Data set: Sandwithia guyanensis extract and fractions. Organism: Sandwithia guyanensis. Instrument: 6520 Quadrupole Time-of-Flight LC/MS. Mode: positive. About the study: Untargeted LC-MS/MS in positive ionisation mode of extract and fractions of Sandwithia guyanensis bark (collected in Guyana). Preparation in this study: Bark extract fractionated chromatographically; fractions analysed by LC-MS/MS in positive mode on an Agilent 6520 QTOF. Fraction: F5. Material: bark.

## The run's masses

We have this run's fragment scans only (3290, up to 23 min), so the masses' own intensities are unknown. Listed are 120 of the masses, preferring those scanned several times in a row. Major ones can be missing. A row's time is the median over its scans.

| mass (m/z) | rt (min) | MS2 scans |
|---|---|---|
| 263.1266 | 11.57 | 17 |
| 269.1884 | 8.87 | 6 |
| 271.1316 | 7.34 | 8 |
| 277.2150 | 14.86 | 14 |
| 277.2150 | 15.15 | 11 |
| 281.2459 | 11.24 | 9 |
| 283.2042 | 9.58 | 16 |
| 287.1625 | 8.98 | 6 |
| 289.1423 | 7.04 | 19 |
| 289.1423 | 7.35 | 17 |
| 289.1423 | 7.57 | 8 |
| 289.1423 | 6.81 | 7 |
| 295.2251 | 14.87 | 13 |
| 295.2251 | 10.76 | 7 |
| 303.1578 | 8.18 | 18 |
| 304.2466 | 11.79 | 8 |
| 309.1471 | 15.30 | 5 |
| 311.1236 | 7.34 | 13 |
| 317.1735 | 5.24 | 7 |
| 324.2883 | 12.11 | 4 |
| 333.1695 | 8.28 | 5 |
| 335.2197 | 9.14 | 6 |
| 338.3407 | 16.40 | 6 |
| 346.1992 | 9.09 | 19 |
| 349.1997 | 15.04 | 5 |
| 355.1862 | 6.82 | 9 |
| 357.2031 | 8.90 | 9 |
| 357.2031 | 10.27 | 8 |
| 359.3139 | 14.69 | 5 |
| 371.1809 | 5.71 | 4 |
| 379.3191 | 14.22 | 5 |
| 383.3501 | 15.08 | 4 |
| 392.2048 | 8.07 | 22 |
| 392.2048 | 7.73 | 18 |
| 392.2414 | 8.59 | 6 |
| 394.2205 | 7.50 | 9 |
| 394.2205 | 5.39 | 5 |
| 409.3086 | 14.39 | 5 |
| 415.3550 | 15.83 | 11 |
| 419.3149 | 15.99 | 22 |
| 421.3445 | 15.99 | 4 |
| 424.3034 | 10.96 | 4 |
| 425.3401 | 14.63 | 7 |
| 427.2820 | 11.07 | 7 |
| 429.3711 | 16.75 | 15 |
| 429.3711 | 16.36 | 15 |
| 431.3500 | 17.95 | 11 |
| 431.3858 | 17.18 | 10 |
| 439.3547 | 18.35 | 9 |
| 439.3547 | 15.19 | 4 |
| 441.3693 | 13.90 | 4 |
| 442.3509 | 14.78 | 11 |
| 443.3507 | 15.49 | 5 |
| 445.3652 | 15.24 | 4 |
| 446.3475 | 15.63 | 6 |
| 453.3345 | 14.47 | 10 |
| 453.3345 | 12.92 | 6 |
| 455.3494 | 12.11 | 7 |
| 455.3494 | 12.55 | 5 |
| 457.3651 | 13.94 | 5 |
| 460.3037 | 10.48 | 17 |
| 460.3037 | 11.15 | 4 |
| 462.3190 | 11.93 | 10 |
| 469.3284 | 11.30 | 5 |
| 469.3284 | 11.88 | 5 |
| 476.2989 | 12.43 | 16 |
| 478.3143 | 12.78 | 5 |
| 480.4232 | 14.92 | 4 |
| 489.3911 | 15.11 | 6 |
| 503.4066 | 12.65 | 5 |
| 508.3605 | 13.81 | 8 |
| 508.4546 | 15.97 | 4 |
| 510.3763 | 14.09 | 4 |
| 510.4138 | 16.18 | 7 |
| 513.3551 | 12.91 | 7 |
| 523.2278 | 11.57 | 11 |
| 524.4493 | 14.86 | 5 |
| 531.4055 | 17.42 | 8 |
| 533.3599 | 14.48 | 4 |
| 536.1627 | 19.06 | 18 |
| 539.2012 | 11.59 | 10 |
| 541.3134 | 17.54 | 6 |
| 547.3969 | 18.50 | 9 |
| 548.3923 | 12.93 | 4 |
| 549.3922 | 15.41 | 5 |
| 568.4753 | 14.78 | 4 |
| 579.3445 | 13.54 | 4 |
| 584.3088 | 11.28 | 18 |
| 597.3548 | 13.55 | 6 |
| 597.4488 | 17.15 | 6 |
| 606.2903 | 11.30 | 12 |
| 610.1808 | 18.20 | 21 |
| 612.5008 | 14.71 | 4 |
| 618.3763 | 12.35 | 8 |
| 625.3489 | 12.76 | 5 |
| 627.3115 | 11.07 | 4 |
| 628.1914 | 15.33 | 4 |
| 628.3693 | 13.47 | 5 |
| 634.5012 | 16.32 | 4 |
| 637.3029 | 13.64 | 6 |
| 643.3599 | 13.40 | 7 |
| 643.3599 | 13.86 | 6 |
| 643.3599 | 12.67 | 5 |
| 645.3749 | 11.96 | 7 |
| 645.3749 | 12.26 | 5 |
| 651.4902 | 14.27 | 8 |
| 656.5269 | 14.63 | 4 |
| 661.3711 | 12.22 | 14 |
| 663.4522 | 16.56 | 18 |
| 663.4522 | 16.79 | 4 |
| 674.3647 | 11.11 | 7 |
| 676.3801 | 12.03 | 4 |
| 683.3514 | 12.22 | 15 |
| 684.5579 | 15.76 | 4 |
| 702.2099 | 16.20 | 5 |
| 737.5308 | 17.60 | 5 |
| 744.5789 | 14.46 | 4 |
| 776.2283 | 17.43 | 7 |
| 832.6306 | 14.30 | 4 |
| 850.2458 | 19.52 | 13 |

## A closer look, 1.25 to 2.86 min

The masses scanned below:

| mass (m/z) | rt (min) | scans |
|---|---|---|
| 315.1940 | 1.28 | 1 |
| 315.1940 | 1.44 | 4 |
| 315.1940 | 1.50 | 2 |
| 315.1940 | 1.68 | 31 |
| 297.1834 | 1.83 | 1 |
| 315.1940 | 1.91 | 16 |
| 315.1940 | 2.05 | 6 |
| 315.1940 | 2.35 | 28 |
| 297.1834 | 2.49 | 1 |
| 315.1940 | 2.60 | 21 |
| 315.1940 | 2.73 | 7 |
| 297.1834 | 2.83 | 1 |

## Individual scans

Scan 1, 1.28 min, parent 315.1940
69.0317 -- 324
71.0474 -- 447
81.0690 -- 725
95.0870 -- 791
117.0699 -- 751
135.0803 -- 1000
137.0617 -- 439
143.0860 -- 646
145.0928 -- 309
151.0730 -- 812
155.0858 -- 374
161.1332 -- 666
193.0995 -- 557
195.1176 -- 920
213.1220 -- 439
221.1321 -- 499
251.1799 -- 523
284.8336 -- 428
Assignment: The ion is C20H27O3+.
Assigned peaks:
  251.1799: C19H23+
  221.1321: C17H17+
  195.1176: C15H15+
  161.1332: C12H17+
  155.0858: C12H11+
  143.0860: C11H11+
  135.0803: C9H11O+
  117.0699: C9H9+
  81.0690: C6H9+

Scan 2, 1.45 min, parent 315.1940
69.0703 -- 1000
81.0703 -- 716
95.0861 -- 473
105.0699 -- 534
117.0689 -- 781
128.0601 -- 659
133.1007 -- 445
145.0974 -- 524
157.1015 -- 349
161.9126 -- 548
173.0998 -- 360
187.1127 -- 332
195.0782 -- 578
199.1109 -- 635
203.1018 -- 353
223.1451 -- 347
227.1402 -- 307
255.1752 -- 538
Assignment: The ion is C20H27O3+.
Assigned peaks:
  255.1752: C18H23O+
  199.1109: C14H15O+
  187.1127: C13H15O+
  157.1015: C12H13+
  133.1007: C10H13+
  105.0699: C8H9+
  95.0861: C7H11+
  81.0703: C6H9+
  69.0703: C5H9+

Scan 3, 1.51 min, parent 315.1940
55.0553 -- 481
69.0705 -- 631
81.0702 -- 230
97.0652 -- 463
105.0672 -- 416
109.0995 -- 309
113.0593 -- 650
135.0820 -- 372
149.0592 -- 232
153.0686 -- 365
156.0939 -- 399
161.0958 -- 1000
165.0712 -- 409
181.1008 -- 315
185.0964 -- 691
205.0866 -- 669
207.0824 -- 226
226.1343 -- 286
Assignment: The ion is C20H27O3+.
Assigned peaks:
  226.1343: C16H18O+•
  205.0866: C12H13O3+
  185.0964: C13H13O+
  181.1008: C14H13+
  161.0958: C11H13O+
  156.0939: C12H12+•
  149.0592: C9H9O2+
  113.0593: C6H9O2+
  97.0652: C6H9O+
  81.0702: C6H9+
  69.0705: C5H9+

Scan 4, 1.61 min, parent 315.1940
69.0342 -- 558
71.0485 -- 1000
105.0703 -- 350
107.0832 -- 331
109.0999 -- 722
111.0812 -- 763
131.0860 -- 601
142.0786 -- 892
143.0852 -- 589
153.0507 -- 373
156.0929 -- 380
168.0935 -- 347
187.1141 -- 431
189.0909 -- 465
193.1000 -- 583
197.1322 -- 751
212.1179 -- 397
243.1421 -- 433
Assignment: The ion is C20H27O3+.
Assigned peaks:
  197.1322: C15H17+
  189.0909: C12H13O2+
  168.0935: C13H12+•
  156.0929: C12H12+•
  143.0852: C11H11+
  142.0786: C11H10+•
  131.0860: C10H11+
  111.0812: C7H11O+
  105.0703: C8H9+
  71.0485: C4H7O+
  69.0342: C4H5O+

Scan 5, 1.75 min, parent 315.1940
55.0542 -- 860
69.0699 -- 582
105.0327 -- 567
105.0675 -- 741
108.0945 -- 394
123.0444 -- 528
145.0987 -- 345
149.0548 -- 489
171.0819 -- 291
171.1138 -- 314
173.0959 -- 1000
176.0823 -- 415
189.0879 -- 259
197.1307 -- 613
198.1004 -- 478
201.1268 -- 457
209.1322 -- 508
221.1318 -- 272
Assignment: The ion is C20H27O3+.
Assigned peaks:
  221.1318: C17H17+
  209.1322: C16H17+
  201.1268: C14H17O+
  176.0823: C11H12O2+•
  173.0959: C12H13O+
  123.0444: C7H7O2+
  105.0327: C7H5O+
  69.0699: C5H9+
  55.0542: C4H7+

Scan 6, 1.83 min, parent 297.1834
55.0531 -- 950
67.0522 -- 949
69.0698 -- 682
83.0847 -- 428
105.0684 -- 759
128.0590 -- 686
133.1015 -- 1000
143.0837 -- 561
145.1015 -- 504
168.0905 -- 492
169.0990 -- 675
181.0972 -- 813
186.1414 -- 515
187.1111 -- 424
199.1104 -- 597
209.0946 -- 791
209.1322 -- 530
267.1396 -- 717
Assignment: Tentative composition C20H25O2+.

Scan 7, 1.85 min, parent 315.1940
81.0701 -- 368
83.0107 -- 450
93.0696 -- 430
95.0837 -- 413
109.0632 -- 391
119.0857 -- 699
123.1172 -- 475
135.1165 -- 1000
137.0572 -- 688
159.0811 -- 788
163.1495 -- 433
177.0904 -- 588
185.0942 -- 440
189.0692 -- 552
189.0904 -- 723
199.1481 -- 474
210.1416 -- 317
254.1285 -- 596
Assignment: The ion is C20H27O3+.
Assigned peaks:
  199.1481: C15H19+
  189.0904: C12H13O2+
  177.0904: C11H13O2+
  159.0811: C11H11O+
  135.1165: C10H15+
  123.1172: C9H15+
  119.0857: C9H11+
  93.0696: C7H9+
  81.0701: C6H9+

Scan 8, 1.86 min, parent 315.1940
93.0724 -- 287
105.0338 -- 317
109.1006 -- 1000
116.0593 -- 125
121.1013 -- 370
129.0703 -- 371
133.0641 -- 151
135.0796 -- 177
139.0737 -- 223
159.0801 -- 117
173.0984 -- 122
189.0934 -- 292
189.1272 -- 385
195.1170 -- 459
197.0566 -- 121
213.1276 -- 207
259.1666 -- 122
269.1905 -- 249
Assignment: The ion is C20H27O3+.
Assigned peaks:
  269.1905: C19H25O+
  213.1276: C15H17O+
  195.1170: C15H15+
  189.1272: C13H17O+
  159.0801: C11H11O+
  135.0796: C9H11O+
  133.0641: C9H9O+
  129.0703: C10H9+
  109.1006: C8H13+
  105.0338: C7H5O+

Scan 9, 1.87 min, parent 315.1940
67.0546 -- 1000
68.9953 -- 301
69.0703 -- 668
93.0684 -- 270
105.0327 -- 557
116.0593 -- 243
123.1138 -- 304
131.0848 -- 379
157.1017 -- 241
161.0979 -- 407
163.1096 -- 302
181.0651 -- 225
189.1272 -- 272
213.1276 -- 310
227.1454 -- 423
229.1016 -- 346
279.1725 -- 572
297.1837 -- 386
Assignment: The ion is C20H27O3+.
Assigned peaks:
  297.1837: C20H25O2+
  213.1276: C15H17O+
  189.1272: C13H17O+
  157.1017: C12H13+
  131.0848: C10H11+
  105.0327: C7H5O+
  69.0703: C5H9+
  67.0546: C5H7+
Ranked candidates for C20H26O3 [M+H]+:
  18% C#CC1(O)CCC2C3CC(O)C4=CC(=O)CCC4C3CCC21C
  13% C#CC1(O)CCC2C3CCC4=CC(=O)CCC4(O)C3CCC21C
  4% C#CC1(O)CCC2C3CCC45OC4C(=O)CCC5C3CCC21C
  65% something else

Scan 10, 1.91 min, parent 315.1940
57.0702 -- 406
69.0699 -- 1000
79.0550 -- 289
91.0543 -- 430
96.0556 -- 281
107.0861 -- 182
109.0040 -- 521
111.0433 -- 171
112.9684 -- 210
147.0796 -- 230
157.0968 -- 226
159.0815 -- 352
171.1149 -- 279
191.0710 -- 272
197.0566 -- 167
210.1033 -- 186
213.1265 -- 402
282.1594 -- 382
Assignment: The ion is C20H27O3+.
Assigned peaks:
  213.1265: C15H17O+
  210.1033: C15H14O+•
  191.0710: C11H11O3+
  159.0815: C11H11O+
  147.0796: C10H11O+
  111.0433: C6H7O2+
  107.0861: C8H11+
  91.0543: C7H7+
  79.0550: C6H7+
  69.0699: C5H9+
  57.0702: C4H9+

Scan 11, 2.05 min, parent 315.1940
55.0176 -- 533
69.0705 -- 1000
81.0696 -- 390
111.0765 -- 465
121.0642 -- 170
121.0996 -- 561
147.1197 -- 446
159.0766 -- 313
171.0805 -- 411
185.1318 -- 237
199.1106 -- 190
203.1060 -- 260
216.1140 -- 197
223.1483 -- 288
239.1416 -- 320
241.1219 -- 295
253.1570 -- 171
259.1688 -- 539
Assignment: The ion is C20H27O3+.
Assigned peaks:
  259.1688: C17H23O2+
  241.1219: C16H17O2+
  223.1483: C17H19+
  216.1140: C14H16O2+•
  203.1060: C13H15O2+
  185.1318: C14H17+
  171.0805: C12H11O+
  121.0642: C8H9O+
  81.0696: C6H9+
  69.0705: C5H9+
  55.0176: C3H3O+
Ranked candidates for C20H26O3 [M+H]+:
  13% Jolkinolide A, CC1=C2C(=CC3C4(C)CCCC(C)(C)C4CCC34OC24)OC1=O
  87% something else

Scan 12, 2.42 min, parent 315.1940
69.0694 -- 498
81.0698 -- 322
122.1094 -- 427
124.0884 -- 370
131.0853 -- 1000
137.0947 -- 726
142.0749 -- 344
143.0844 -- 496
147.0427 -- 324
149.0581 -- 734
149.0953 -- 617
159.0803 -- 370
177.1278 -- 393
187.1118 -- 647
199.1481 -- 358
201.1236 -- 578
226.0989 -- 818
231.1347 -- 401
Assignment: The ion is C20H27O3+.
Assigned peaks:
  226.0989: C15H14O2+•
  199.1481: C15H19+
  187.1118: C13H15O+
  177.1278: C12H17O+
  159.0803: C11H11O+
  149.0953: C10H13O+
  131.0853: C10H11+
  81.0698: C6H9+
  69.0694: C5H9+

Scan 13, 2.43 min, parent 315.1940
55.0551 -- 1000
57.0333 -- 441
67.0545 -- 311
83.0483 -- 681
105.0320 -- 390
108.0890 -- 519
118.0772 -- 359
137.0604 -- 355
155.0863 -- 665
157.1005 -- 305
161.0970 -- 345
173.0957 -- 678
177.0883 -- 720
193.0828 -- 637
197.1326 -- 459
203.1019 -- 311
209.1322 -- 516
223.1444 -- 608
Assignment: The ion is C20H27O3+.
Assigned peaks:
  209.1322: C16H17+
  197.1326: C15H17+
  173.0957: C12H13O+
  161.0970: C11H13O+
  157.1005: C12H13+
  155.0863: C12H11+
  137.0604: C8H9O2+
  118.0772: C9H10+•
  83.0483: C5H7O+
  67.0545: C5H7+
  57.0333: C3H5O+
  55.0551: C4H7+

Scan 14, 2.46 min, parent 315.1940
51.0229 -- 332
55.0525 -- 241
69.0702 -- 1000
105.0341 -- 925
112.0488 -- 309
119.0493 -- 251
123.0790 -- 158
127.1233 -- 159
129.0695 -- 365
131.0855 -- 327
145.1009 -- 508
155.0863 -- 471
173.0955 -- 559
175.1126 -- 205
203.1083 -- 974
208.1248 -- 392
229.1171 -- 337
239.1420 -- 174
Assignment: The ion is C20H27O3+.
Assigned peaks:
  208.1248: C16H16+•
  175.1126: C12H15O+
  173.0955: C12H13O+
  155.0863: C12H11+
  145.1009: C11H13+
  131.0855: C10H11+
  129.0695: C10H9+
  119.0493: C8H7O+
  105.0341: C7H5O+
  69.0702: C5H9+
  51.0229: C4H3+
Ranked candidates for C20H26O3 [M+H]+:
  10% Jolkinolide A, CC1=C2C(=CC3C4(C)CCCC(C)(C)C4CCC34OC24)OC1=O
  3% CCc1cc2c(cc1C(=O)C=CC(=O)O)C(C)(C)CCC2(C)C
  87% something else

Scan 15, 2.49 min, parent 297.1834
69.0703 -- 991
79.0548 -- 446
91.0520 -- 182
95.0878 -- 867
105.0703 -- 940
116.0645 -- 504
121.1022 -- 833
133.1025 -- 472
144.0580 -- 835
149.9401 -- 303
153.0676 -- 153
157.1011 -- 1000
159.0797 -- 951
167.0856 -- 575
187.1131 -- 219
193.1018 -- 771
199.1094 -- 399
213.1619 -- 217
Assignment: The ion is C20H25O2+.
Assigned peaks:
  193.1018: C15H13+
  167.0856: C13H11+
  159.0797: C11H11O+
  157.1011: C12H13+
  144.0580: C10H8O+•
  105.0703: C8H9+
  79.0548: C6H7+
  69.0703: C5H9+
Ranked candidates for C20H24O2 [M+H]+:
  32% Exemestane, C=C1CC2C(CCC3(C)C(=O)CCC23)C2(C)C=CC(=O)C=C12
  68% something else

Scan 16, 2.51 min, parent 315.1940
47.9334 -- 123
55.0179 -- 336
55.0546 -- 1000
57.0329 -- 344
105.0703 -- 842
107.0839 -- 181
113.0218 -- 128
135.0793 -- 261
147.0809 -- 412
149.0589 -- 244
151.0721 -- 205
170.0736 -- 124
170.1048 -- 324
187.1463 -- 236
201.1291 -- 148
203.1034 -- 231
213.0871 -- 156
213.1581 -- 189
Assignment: The ion is C20H27O3+.
Assigned peaks:
  170.0736: C12H10O+•
  149.0589: C9H9O2+
  147.0809: C10H11O+
  105.0703: C8H9+
  57.0329: C3H5O+
  55.0546: C4H7+
  55.0179: C3H3O+

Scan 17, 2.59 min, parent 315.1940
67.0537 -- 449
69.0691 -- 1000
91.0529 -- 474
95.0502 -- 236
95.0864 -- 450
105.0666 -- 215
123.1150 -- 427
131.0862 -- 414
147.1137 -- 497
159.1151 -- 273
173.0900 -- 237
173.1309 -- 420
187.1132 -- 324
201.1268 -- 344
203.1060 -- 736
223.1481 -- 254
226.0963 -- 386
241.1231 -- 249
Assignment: The ion is C20H27O3+.
Assigned peaks:
  241.1231: C16H17O2+
  223.1481: C17H19+
  203.1060: C13H15O2+
  201.1268: C14H17O+
  131.0862: C10H11+
  95.0864: C7H11+
  69.0691: C5H9+
  67.0537: C5H7+
Ranked candidates for C20H26O3 [M+H]+:
  11% Jolkinolide A, CC1=C2C(=CC3C4(C)CCCC(C)(C)C4CCC34OC24)OC1=O
  89% something else

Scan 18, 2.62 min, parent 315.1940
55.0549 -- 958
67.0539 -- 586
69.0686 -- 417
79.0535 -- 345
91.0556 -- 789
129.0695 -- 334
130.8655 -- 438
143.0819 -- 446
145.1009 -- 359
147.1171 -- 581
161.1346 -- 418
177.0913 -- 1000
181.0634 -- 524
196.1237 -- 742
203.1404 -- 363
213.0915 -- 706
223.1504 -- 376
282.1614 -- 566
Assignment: The ion is C20H27O3+.
Assigned peaks:
  282.1614: C19H22O2+•
  213.0915: C14H13O2+
  196.1237: C15H16+•
  177.0913: C11H13O2+
  147.1171: C11H15+
  145.1009: C11H13+
  129.0695: C10H9+
  79.0535: C6H7+
  67.0539: C5H7+
  55.0549: C4H7+

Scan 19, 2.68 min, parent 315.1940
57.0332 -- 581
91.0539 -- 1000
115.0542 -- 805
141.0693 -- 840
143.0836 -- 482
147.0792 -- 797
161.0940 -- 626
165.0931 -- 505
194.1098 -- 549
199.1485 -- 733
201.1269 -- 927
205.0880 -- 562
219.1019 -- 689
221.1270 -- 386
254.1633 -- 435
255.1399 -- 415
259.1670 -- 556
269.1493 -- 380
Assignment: The ion is C20H27O3+.
Assigned peaks:
  219.1019: C13H15O3+
  201.1269: C14H17O+
  199.1485: C15H19+
  194.1098: C15H14+•
  141.0693: C11H9+
  115.0542: C9H7+
  91.0539: C7H7+
  57.0332: C3H5O+

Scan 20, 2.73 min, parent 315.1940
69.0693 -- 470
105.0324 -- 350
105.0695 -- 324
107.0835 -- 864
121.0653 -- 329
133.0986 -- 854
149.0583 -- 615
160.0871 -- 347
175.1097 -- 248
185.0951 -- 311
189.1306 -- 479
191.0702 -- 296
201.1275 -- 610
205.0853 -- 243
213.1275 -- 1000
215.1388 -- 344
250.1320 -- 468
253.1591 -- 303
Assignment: The ion is C20H27O3+.

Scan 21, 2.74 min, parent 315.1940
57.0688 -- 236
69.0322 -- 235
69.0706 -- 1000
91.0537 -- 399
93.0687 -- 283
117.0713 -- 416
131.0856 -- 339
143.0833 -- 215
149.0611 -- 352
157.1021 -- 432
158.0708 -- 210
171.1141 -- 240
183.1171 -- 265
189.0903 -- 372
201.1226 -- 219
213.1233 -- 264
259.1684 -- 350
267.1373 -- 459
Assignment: The ion is C20H27O3+.
Assigned peaks:
  267.1373: C18H19O2+
  259.1684: C17H23O2+
  189.0903: C12H13O2+
  183.1171: C14H15+
  157.1021: C12H13+
  131.0856: C10H11+
  91.0537: C7H7+
  69.0706: C5H9+

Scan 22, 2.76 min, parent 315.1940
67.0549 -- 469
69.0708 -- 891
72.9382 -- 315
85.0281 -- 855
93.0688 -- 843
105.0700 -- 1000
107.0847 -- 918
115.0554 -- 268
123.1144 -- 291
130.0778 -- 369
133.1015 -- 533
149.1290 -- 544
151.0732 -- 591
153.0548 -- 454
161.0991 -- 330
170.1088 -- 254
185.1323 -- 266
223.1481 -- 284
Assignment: The ion is C20H27O3+.
Assigned peaks:
  223.1481: C17H19+
  185.1323: C14H17+
  170.1088: C13H14+•
  153.0548: C8H9O3+
  133.1015: C10H13+
  130.0778: C10H10+•
  107.0847: C8H11+
  105.0700: C8H9+
  85.0281: C4H5O2+
  69.0708: C5H9+
  67.0549: C5H7+

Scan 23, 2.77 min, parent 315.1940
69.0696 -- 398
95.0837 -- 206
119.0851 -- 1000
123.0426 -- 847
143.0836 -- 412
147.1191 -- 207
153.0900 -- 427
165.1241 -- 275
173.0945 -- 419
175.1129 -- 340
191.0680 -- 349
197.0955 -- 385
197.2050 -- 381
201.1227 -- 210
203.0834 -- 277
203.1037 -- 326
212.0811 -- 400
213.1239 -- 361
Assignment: The ion is C20H27O3+.

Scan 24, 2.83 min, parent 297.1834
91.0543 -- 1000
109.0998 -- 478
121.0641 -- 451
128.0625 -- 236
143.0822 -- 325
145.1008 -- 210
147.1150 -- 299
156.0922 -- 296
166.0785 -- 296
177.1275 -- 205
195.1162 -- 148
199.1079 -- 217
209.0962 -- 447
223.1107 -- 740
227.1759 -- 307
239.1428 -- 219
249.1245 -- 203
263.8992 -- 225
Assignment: C20H25O2+; most likely C20H24O2 as [M+H]+. No structure assigned.
Assigned peaks:
  239.1428: C17H19O+
  209.0962: C15H13O+
  195.1162: C15H15+
  177.1275: C12H17O+
  166.0785: C13H10+•
  145.1008: C11H13+
  128.0625: C10H8+•
  121.0641: C8H9O+
  91.0543: C7H7+
Ranked candidates for C20H24O2 [M+H]+:
  29% COc1ccc2c(c1)CCC1=C2CCC2(C)C1=CCCC2O
  71% something else

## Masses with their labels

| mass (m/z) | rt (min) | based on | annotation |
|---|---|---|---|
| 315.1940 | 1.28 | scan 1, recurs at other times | C20H27O3+ (perhaps background, or a peak's tail) |
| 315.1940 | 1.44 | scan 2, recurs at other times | C20H27O3+ (perhaps background, or a peak's tail) |
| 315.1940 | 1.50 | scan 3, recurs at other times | C20H27O3+ (perhaps background, or a peak's tail) |
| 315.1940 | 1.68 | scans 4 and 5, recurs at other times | C20H27O3+ (perhaps background, or a peak's tail) |
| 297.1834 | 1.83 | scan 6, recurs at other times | tentatively C20H25O2+ (perhaps background, or a peak's tail) |
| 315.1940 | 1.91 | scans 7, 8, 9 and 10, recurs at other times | C20H27O3+ (perhaps background, or a peak's tail) |
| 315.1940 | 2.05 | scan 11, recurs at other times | C20H27O3+ (perhaps background, or a peak's tail) |
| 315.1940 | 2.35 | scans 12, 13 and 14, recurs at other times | C20H27O3+ (perhaps background, or a peak's tail) |
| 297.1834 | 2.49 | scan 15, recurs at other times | C20H25O2+ (perhaps background, or a peak's tail) |
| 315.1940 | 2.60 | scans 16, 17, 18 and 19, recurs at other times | C20H27O3+ (perhaps background, or a peak's tail) |
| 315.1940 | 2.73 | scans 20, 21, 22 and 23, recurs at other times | probably C20H27O3+ (perhaps background, or a peak's tail) |
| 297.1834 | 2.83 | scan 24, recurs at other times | probably C20H24O2 [M+H]+ (perhaps background, or a peak's tail) |